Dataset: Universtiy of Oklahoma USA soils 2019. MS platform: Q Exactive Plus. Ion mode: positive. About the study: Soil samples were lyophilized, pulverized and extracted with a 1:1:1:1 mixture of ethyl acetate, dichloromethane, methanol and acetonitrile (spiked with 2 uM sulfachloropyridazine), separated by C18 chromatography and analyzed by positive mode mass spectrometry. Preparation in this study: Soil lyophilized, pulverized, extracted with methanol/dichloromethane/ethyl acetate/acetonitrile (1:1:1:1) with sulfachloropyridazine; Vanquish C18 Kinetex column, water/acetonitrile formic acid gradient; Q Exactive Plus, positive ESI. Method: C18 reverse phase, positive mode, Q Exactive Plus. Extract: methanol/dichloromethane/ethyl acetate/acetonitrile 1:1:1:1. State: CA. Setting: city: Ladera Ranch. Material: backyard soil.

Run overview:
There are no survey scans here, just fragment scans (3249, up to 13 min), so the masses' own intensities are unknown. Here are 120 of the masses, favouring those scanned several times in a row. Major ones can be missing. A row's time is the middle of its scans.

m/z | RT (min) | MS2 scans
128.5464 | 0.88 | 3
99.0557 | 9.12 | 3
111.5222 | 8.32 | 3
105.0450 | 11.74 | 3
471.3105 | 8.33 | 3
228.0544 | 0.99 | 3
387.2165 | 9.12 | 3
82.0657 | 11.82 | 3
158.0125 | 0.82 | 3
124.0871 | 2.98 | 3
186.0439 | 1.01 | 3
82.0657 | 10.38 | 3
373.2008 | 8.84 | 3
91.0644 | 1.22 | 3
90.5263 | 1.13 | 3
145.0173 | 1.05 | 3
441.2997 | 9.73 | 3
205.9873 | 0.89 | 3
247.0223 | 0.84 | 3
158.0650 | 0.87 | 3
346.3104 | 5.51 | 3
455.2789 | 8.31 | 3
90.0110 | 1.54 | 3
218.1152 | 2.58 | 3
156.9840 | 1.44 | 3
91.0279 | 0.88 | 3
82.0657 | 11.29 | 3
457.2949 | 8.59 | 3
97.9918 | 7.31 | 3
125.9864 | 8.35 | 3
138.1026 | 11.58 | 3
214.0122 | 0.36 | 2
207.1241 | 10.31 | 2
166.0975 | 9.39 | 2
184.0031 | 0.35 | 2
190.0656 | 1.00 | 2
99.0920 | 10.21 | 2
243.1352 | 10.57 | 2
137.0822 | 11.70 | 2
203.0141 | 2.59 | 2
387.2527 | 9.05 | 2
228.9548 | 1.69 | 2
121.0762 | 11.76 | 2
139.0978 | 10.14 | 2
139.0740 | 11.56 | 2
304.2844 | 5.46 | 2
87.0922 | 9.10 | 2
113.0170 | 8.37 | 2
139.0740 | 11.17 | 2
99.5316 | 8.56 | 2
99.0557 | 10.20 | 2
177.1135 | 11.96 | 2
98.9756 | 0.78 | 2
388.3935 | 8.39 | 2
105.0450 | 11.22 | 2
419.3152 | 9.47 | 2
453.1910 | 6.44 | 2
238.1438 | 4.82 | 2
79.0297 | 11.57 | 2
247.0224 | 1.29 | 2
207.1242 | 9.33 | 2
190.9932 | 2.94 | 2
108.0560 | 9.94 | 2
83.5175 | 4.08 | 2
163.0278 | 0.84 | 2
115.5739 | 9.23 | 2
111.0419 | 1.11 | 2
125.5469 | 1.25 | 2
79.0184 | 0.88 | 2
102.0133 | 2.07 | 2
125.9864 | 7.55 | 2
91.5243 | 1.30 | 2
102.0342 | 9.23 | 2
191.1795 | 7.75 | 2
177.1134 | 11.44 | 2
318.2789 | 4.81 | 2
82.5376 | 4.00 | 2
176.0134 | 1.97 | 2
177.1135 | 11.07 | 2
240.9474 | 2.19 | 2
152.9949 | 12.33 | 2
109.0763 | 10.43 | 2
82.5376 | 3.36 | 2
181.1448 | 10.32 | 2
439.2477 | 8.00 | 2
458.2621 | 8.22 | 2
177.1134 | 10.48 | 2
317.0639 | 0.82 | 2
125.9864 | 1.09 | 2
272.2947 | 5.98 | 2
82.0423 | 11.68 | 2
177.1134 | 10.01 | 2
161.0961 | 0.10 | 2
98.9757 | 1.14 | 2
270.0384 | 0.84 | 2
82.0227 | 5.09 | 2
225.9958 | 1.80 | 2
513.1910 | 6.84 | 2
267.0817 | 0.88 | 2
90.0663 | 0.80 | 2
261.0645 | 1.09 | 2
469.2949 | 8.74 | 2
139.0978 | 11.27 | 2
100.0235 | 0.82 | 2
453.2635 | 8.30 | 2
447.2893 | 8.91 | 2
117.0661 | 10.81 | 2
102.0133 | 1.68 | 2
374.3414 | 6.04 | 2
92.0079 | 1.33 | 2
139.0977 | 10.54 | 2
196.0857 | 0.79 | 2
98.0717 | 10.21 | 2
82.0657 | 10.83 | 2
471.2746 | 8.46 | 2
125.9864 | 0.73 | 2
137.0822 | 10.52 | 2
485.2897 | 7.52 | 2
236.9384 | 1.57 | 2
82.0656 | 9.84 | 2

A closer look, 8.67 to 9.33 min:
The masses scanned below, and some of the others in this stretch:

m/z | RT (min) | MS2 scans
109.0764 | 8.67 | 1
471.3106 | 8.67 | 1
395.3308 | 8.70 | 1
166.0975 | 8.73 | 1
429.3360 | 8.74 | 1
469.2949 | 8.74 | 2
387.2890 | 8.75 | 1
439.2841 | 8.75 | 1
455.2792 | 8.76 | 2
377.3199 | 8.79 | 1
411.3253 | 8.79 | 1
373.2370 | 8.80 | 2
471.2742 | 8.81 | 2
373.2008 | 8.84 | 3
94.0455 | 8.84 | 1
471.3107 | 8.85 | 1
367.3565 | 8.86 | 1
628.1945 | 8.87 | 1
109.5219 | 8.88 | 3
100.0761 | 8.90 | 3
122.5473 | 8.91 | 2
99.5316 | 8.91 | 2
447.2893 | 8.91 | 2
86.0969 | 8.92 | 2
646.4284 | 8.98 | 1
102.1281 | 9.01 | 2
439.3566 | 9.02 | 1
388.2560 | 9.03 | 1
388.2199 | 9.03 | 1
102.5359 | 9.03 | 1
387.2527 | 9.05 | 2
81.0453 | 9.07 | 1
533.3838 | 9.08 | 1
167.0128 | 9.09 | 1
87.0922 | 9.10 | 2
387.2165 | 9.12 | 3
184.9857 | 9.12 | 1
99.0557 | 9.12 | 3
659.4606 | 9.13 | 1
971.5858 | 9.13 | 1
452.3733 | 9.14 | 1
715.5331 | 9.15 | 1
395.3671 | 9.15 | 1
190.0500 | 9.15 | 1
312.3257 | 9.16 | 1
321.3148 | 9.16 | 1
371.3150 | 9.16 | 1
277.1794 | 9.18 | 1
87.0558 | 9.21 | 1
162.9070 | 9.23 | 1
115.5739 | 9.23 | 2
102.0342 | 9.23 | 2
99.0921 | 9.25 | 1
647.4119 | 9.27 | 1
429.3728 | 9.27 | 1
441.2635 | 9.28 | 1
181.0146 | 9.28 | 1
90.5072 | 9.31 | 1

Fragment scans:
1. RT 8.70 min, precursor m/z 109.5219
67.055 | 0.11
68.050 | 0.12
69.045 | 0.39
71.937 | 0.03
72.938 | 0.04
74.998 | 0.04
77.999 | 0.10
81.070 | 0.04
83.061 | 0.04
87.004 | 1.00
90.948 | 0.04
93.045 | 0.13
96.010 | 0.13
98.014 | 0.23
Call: No formula scored well. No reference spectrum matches.

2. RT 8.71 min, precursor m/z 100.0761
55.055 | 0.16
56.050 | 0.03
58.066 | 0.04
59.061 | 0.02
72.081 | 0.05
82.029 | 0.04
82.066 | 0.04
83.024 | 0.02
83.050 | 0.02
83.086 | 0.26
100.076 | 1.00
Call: Ion formula probably C5H10NO+.
Peaks: 55.055: C4H7+ (loss of CH3NO); 56.050: C3H6N+ (loss of C2H4O); 58.066: C3H8N+ (loss of C2H2O); 72.081: C4H10N+ (loss of CO); 82.066: C5H8N+ (loss of H2O); 83.050: C5H7O+ (loss of NH3); 100.076: C5H10NO+ (precursor)

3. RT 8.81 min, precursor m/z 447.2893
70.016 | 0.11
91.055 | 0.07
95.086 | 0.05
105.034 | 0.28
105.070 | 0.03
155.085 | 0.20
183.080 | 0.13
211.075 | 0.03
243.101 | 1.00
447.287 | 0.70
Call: Small ions: 155.085 C12H11+, 95.086 C7H11+, 91.055 C7H7+. Ranked ion formulas (unconfirmed): C22H43N2O5S+, score 0.19. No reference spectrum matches.

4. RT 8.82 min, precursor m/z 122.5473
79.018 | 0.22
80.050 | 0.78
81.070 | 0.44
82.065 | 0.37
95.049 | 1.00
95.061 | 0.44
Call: No formula scored well. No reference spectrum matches.

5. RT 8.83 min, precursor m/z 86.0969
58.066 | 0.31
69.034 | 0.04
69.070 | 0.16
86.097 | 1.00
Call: The ion is C5H12N+. May be an in-source fragment.
Peaks: 58.066: C3H8N+ (loss of C2H4); 69.070: C5H9+ (loss of NH3); 86.097: C5H12N+ (precursor)

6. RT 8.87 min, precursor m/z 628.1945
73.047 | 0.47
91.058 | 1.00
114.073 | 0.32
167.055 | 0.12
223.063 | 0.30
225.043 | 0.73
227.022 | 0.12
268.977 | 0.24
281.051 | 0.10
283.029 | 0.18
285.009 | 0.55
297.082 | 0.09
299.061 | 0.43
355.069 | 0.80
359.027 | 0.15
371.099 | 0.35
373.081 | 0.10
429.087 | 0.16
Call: Reads as siloxane background ion.

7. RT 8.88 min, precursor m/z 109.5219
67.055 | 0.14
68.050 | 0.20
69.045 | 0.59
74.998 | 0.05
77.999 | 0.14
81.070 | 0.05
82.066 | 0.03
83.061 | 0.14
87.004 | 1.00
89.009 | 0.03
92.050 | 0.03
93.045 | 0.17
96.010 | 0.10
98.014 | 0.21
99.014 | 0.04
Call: No formula scored well. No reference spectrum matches.

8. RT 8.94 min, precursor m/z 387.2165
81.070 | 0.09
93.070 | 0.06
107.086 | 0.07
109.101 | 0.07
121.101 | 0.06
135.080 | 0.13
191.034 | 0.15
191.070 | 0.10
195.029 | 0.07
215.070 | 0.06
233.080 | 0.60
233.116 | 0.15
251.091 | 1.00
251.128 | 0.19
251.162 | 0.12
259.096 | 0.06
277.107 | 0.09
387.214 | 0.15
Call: Likely formula C23H30O5 ([M+H]+, ion C23H31O5+).
Peaks: 81.070: C6H9+; 93.070: C7H9+; 107.086: C8H11+; 109.101: C8H13+; 121.101: C9H13+; 135.080: C9H11O+; 191.034: C10H7O4+; 191.070: C11H11O3+; 195.029: C9H7O5+; 215.070: C13H11O3+; 233.080: C13H13O4+; 251.091: C13H15O5+; 251.128: C14H19O4+; 259.096: C15H15O4+; 277.107: C15H17O5+; 387.214: C23H31O5+ (precursor)
Ranked candidates for C23H30O5 [M+H]+: CC(C)CC(=O)c1c(O)c(C=O)c(O)c2c1OC1(C)C(C2)CC2(C(C)C)CC21: 0.06; euglobal IIC, CC(C)CC(=O)c1c(O)c(C=O)c2c(c1O)CC1CC(C(C)C)C=CC1(C)O2: 0.05; euglobal T1, CC(C)CC(=O)c1c(O)c(C=O)c(O)c2c1OC1(C)C=CC(C(C)C)CC1C2: 0.04; Euglobal Ib, CC(C)CC1CC2(CCC3(C(C)C)CC23)Oc2c(C=O)c(O)c(C=O)c(O)c21: 0.04; Euglobal G3, CC(C)CC(=O)c1c(O)c(C=O)c2c(c1O)CCC1(CCC3CC1C3(C)C)O2: 0.03; none of these: 0.78

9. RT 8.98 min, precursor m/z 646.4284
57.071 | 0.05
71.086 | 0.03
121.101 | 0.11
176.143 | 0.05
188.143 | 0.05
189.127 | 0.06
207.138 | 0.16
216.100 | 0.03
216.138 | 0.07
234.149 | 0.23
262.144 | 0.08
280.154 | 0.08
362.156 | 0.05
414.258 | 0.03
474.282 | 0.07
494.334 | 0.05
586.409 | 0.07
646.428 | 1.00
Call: Ion formula probably C35H61NNaO8+. A better scan would help confirm this.
Peaks: 57.071: C4H9+; 71.086: C5H11+; 121.101: C9H13+; 176.143: C12H18N+; 188.143: C13H18N+; 189.127: C13H17O+; 207.138: C13H19O2+; 216.100: C11H15NNaO2+; 216.138: C14H18NO+; 234.149: C14H20NO2+; 262.144: C15H20NO3+; 474.282: C25H41NNaO6+; 586.409: C33H57NNaO6+ (loss of C2H4O2); 646.428: C35H61NNaO8+ (precursor)

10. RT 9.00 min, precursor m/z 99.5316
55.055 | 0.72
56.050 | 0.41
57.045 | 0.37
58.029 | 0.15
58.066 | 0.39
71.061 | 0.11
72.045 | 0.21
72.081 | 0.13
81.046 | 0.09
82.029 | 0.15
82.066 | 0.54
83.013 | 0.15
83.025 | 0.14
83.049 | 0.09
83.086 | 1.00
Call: No formula scored well. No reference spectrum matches.

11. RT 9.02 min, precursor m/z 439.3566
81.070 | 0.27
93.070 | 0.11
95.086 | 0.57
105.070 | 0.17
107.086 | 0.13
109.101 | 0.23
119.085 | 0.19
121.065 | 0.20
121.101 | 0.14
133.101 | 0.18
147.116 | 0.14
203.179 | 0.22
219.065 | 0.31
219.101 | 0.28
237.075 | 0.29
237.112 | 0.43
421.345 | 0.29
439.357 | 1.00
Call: The ion is C30H47O2+.
Peaks: 81.070: C6H9+; 93.070: C7H9+; 95.086: C7H11+; 105.070: C8H9+; 107.086: C8H11+; 109.101: C8H13+; 119.085: C9H11+; 121.065: C8H9O+; 121.101: C9H13+; 133.101: C10H13+; 147.116: C11H15+; 203.179: C15H23+; 421.345: C30H45O+ (loss of H2O); 439.357: C30H47O2+ (precursor)

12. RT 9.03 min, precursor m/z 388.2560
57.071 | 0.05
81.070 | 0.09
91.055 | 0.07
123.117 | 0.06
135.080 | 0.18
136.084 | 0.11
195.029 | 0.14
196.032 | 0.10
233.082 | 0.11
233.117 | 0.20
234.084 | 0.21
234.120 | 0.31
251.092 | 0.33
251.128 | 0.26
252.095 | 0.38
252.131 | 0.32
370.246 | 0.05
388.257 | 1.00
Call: Mass differences fit H2O to 370.246. Small ions: 123.117 C9H15+, 91.055 C7H7+, 81.070 C6H9+, 57.071 C4H9+. No formula scored well. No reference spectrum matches.

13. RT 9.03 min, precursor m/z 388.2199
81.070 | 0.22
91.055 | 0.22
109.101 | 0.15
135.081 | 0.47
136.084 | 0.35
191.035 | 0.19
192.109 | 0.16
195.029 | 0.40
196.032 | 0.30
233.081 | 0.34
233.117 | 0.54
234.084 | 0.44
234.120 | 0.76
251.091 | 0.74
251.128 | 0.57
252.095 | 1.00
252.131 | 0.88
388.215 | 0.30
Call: Small ions: 135.081 C9H11O+, 109.101 C8H13+, 91.055 C7H7+, 81.070 C6H9+. No formula scored well. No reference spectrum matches.

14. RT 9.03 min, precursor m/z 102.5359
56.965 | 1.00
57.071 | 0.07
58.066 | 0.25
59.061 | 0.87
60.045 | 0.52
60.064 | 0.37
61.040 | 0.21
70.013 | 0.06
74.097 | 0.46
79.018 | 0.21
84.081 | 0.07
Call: No formula scored well. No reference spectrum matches.

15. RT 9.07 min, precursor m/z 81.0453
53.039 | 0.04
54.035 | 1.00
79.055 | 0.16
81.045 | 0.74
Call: Likely formula C4H4N2 ([M+H]+, ion C4H5N2+).
Peaks: 54.035: C3H4N+ (loss of HCN); 81.045: C4H5N2+ (precursor)
Ranked candidates for C4H4N2 [M+H]+: Pyrazine, c1cnccn1: 0.22; Pyrimidine, c1cncnc1: 0.16; Pyridazine, c1ccnnc1: 0.05; none of these: 0.57

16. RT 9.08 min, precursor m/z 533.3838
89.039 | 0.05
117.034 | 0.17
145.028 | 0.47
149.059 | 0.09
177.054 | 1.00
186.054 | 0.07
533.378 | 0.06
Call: [M+H]+ of C32H52O6; probably COc1cc(C=CC(=O)OCCCCCCCCCCCCCCCCCCCCCC(=O)O)ccc1O or a near isomer.
Peaks: 89.039: C7H5+; 117.034: C8H5O+; 145.028: C9H5O2+; 149.059: C9H9O2+; 177.054: C10H9O3+

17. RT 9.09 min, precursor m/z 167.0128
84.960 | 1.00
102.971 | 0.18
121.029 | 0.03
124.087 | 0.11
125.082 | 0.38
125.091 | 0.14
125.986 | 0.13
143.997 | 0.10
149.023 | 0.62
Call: Reads as inorganic or metal-containing ion. A better scan would help confirm this.

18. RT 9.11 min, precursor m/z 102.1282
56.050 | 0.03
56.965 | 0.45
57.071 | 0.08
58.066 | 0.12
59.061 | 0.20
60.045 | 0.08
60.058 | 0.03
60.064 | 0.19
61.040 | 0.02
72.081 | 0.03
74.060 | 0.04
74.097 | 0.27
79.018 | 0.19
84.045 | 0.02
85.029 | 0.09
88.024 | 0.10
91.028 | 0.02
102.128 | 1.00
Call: Ion formula probably C6H16N+.

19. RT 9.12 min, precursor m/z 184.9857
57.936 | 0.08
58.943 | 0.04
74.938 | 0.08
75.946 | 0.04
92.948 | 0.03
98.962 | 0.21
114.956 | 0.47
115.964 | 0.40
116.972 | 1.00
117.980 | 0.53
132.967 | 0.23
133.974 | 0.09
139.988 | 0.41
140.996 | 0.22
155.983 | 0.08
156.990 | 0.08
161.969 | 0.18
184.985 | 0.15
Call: Reads as inorganic or metal-containing ion.

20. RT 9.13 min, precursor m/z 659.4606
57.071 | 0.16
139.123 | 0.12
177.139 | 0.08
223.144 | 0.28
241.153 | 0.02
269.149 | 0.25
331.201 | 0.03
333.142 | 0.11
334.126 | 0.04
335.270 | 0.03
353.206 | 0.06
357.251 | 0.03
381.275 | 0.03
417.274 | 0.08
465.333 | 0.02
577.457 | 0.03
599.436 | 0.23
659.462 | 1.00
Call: Ion formula probably C36H64N2NaO7+.
Peaks: 57.071: C4H9+; 139.123: C8H15N2+; 177.139: C11H17N2+; 223.144: C12H19N2O2+; 241.153: C10H22N2NaO3+; 333.142: C15H22N2NaO5+; 334.126: C15H21NNaO6+; 335.270: C20H35N2O2+; 357.251: C20H34N2NaO2+; 659.462: C36H64N2NaO7+ (precursor)

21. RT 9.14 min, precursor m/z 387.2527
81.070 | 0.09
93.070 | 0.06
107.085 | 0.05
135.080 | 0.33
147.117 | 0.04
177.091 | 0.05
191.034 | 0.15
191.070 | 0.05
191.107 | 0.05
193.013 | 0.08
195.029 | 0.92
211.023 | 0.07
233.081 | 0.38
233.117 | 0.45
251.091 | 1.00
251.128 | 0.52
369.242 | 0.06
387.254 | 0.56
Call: Likely formula C24H34O4 ([M+H]+, ion C24H35O4+).

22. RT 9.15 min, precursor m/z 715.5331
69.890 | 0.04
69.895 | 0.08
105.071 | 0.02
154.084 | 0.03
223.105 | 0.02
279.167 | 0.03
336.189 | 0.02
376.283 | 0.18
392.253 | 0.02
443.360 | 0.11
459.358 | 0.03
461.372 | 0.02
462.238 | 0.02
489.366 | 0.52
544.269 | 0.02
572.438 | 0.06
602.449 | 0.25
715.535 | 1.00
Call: Ion formula probably C39H72N4NaO6+.
Peaks: 154.084: C6H13NNaO2+; 223.105: C9H16N2NaO3+; 279.167: C10H23N4O5+; 572.438: C32H59N3NaO4+; 602.449: C33H61N3NaO5+; 715.535: C39H72N4NaO6+ (precursor)

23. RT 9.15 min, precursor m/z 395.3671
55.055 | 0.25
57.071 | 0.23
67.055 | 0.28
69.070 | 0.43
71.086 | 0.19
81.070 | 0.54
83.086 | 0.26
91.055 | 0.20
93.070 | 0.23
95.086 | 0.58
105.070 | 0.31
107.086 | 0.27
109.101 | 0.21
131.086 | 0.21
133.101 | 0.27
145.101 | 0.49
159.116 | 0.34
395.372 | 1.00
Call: Ranked ion formulas (unconfirmed): C29H47+, score 0.87. Under C29H47+: assigned ions: 159.116 C12H15+, 145.101 C11H13+, 133.101 C10H13+, 131.086 C10H11+, 109.101 C8H13+, 107.086 C8H11+, 105.070 C8H9+, 95.086 C7H11+, 93.070 C7H9+, 91.055 C7H7+, 83.086 C6H11+, 81.070 C6H9+, 71.086 C5H11+, 69.070 C5H9+, 67.055 C5H7+, 57.071 C4H9+, 55.055 C4H7+. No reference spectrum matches.

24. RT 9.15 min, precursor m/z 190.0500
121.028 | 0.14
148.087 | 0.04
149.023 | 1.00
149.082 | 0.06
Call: The ion is C10H8NO3+.
Peaks: 121.028: C7H5O2+ (loss of C3H3NO); 149.023: C8H5O3+ (loss of C2H3N)

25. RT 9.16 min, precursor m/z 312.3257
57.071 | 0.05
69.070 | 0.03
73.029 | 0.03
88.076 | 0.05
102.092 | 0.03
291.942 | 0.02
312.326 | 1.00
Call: Likely formula C20H41NO ([M+H]+, ion C20H42NO+). Class: Fatty Acyls.
Peaks: 57.071: C4H9+; 69.070: C5H9+; 88.076: C4H10NO+; 102.092: C5H12NO+; 312.326: C20H42NO+ (precursor)
Ranked candidates for C20H41NO [M+H]+: Icosanamide, CCCCCCCCCCCCCCCCCCCC(N)=O: 0.33; none of these: 0.67

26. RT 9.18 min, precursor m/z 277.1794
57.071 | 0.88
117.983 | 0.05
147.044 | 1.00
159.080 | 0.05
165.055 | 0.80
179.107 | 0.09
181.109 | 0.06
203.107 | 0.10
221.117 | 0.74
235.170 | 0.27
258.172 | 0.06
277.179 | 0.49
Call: Likely 3,5-Di-tert-butyl-4-hydroxycinnamic acid, (E)-, CC(C)(C)c1cc(C=CC(=O)O)cc(C(C)(C)C)c1O (C17H24O3, [M+H]+).
Peaks: 57.071: C4H9+ (*C(C)(C)C); 147.044: C9H7O2+ coumaroyl acylium; 159.080: C11H11O+; 165.055: C9H9O3+; 179.107: C11H15O2+ (loss of C6H10O); 203.107: C13H15O2+ (loss of C4H10O); 221.117: C13H17O3+ (*c1cc(C=CC(=O)O)cc(C(C)(C)C)c1O); 235.170: C15H23O2+ (loss of C2H2O); 277.179: C17H25O3+ (precursor)
Ranked candidates for C17H24O3 [M+H]+: 3,5-Di-tert-butyl-4-hydroxycinnamic acid, (E)-, CC(C)(C)c1cc(C=CC(=O)O)cc(C(C)(C)C)c1O: 0.70; 6,8-ditert-butyl-2-hydroxy-2,3-dihydrochromen-4-one, CC(C)(C)c1cc2c(c(C(C)(C)C)c1)OC(O)CC2=O: 0.04; none of these: 0.26

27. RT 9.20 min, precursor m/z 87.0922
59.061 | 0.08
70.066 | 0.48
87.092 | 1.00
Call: Likely formula C4H10N2 ([M+H]+, ion C4H11N2+).
Peaks: 59.061: C2H7N2+ (loss of C2H4); 70.066: C4H8N+ (loss of NH3); 87.092: C4H11N2+ (precursor)

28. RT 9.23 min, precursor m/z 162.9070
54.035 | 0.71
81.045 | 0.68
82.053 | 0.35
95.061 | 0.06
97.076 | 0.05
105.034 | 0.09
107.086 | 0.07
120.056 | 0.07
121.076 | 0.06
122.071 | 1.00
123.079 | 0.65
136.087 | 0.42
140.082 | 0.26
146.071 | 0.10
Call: No formula scored well. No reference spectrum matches.

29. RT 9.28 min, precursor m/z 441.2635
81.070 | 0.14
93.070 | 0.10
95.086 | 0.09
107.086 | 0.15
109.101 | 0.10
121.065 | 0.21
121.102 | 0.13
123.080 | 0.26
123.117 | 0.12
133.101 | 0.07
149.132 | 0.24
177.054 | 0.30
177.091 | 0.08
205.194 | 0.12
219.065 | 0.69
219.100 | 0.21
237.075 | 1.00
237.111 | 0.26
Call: Ion formula probably C27H37O5+. This spectrum alone may not be enough to confirm it.
Peaks: 81.070: C6H9+; 93.070: C7H9+; 95.086: C7H11+; 107.086: C8H11+; 109.101: C8H13+; 121.065: C8H9O+; 121.102: C9H13+; 123.080: C8H11O+; 123.117: C9H15+; 133.101: C10H13+; 149.132: C11H17+; 177.054: C10H9O3+; 177.091: C11H13O2+; 205.194: C15H25+; 219.065: C12H11O4+; 237.075: C12H13O5+

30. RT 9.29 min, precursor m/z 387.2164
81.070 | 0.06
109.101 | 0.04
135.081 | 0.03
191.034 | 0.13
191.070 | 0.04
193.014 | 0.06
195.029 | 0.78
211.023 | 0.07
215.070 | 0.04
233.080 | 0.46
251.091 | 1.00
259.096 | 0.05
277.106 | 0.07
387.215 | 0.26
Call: Likely formula C23H30O5 ([M+H]+, ion C23H31O5+). Class: Benzopyrans.
Peaks: 81.070: C6H9+; 191.034: C10H7O4+; 191.070: C11H11O3+; 193.014: C9H5O5+; 195.029: C9H7O5+; 233.080: C13H13O4+; 251.091: C13H15O5+; 387.215: C23H31O5+ (precursor)
Ranked candidates for C23H30O5 [M+H]+: CC(C)CC(=O)c1c(O)c(C=O)c(O)c2c1OC1(C)C(C2)CC2(C(C)C)CC21: 0.06; euglobal IIC, CC(C)CC(=O)c1c(O)c(C=O)c2c(c1O)CC1CC(C(C)C)C=CC1(C)O2: 0.05; euglobal T1, CC(C)CC(=O)c1c(O)c(C=O)c(O)c2c1OC1(C)C=CC(C(C)C)CC1C2: 0.04; Euglobal Ib, CC(C)CC1CC2(CCC3(C(C)C)CC23)Oc2c(C=O)c(O)c(C=O)c(O)c21: 0.04; Euglobal G3, CC(C)CC(=O)c1c(O)c(C=O)c2c(c1O)CCC1(CCC3CC1C3(C)C)O2: 0.03; none of these: 0.78

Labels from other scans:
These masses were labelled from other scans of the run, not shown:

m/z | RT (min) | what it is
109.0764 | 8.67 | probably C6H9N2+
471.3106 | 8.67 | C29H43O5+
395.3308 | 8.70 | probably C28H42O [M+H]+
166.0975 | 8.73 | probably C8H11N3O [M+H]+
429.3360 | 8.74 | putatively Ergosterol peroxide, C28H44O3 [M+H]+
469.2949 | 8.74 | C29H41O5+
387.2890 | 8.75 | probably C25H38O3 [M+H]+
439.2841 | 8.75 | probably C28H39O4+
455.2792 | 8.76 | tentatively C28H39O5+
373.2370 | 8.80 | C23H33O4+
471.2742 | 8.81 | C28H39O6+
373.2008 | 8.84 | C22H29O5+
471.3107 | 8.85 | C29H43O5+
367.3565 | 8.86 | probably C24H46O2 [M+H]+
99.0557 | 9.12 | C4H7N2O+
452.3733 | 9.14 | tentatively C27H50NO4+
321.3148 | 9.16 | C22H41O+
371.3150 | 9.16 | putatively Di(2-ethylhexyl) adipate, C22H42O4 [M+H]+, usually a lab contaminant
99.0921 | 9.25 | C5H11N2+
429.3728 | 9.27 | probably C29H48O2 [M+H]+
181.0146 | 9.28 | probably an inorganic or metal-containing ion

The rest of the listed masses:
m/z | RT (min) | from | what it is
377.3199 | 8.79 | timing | probably [M+H-H2O]+ of the molecule that gives 395.3308 (C28H42O)
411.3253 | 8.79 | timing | probably [M+H-H2O]+ of the molecule that gives 429.3360 (putatively Ergosterol peroxide)
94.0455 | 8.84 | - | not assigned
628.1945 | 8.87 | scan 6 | probably a siloxane background ion
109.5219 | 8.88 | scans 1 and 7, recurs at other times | not assigned (perhaps background, or a peak's tail)
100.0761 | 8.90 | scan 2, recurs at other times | tentatively C5H10NO+ (perhaps background, or a peak's tail)
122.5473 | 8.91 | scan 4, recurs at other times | not assigned (perhaps background, or a peak's tail)
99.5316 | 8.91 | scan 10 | not assigned
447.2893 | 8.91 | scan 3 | not assigned
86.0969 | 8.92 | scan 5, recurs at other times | C5H12N+ (perhaps background, or a peak's tail)
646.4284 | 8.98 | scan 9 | tentatively C35H61NNaO8+
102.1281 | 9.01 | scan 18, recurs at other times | tentatively C6H16N+ (perhaps background, or a peak's tail)
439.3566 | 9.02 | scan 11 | C30H47O2+
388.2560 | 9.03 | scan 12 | not assigned
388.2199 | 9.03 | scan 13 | not assigned
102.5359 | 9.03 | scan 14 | not assigned
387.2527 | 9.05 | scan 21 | probably C24H34O4 [M+H]+
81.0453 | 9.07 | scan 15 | probably C4H4N2 [M+H]+
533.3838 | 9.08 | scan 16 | likely COc1cc(C=CC(=O)OCCCCCCCCCCCCCCCCCCCCCC(=O)O)ccc1O or an isomer, C32H52O6 [M+H]+
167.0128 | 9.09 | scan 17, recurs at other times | probably an inorganic or metal-containing ion (perhaps background, or a peak's tail)
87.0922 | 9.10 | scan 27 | probably C4H10N2 [M+H]+
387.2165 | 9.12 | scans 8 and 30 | probably C23H30O5 [M+H]+
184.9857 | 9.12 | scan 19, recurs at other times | probably an inorganic or metal-containing ion (perhaps background, or a peak's tail)
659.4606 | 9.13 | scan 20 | tentatively C36H64N2NaO7+
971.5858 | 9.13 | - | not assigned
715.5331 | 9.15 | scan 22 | tentatively C39H72N4NaO6+
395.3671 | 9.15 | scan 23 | not assigned
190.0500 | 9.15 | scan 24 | C10H8NO3+
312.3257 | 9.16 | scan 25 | probably C20H41NO [M+H]+
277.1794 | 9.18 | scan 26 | likely 3,5-Di-tert-butyl-4-hydroxycinnamic acid, (E)-, C17H24O3 [M+H]+, usually a lab contaminant
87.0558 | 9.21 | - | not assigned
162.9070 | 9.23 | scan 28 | not assigned
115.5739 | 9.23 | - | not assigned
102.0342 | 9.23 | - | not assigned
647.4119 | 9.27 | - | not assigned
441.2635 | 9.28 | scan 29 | tentatively C27H37O5+
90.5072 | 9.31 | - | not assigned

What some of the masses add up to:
- At 8.70 min, 2 masses probably come from one molecule, C28H42O: 395.3308 [M+H]+ and 377.3199 [M+H-H2O]+.
- At 8.74 min, 2 masses probably come from one molecule, putatively Ergosterol peroxide (C28H44O3): 429.3360 [M+H]+ and 411.3253 [M+H-H2O]+.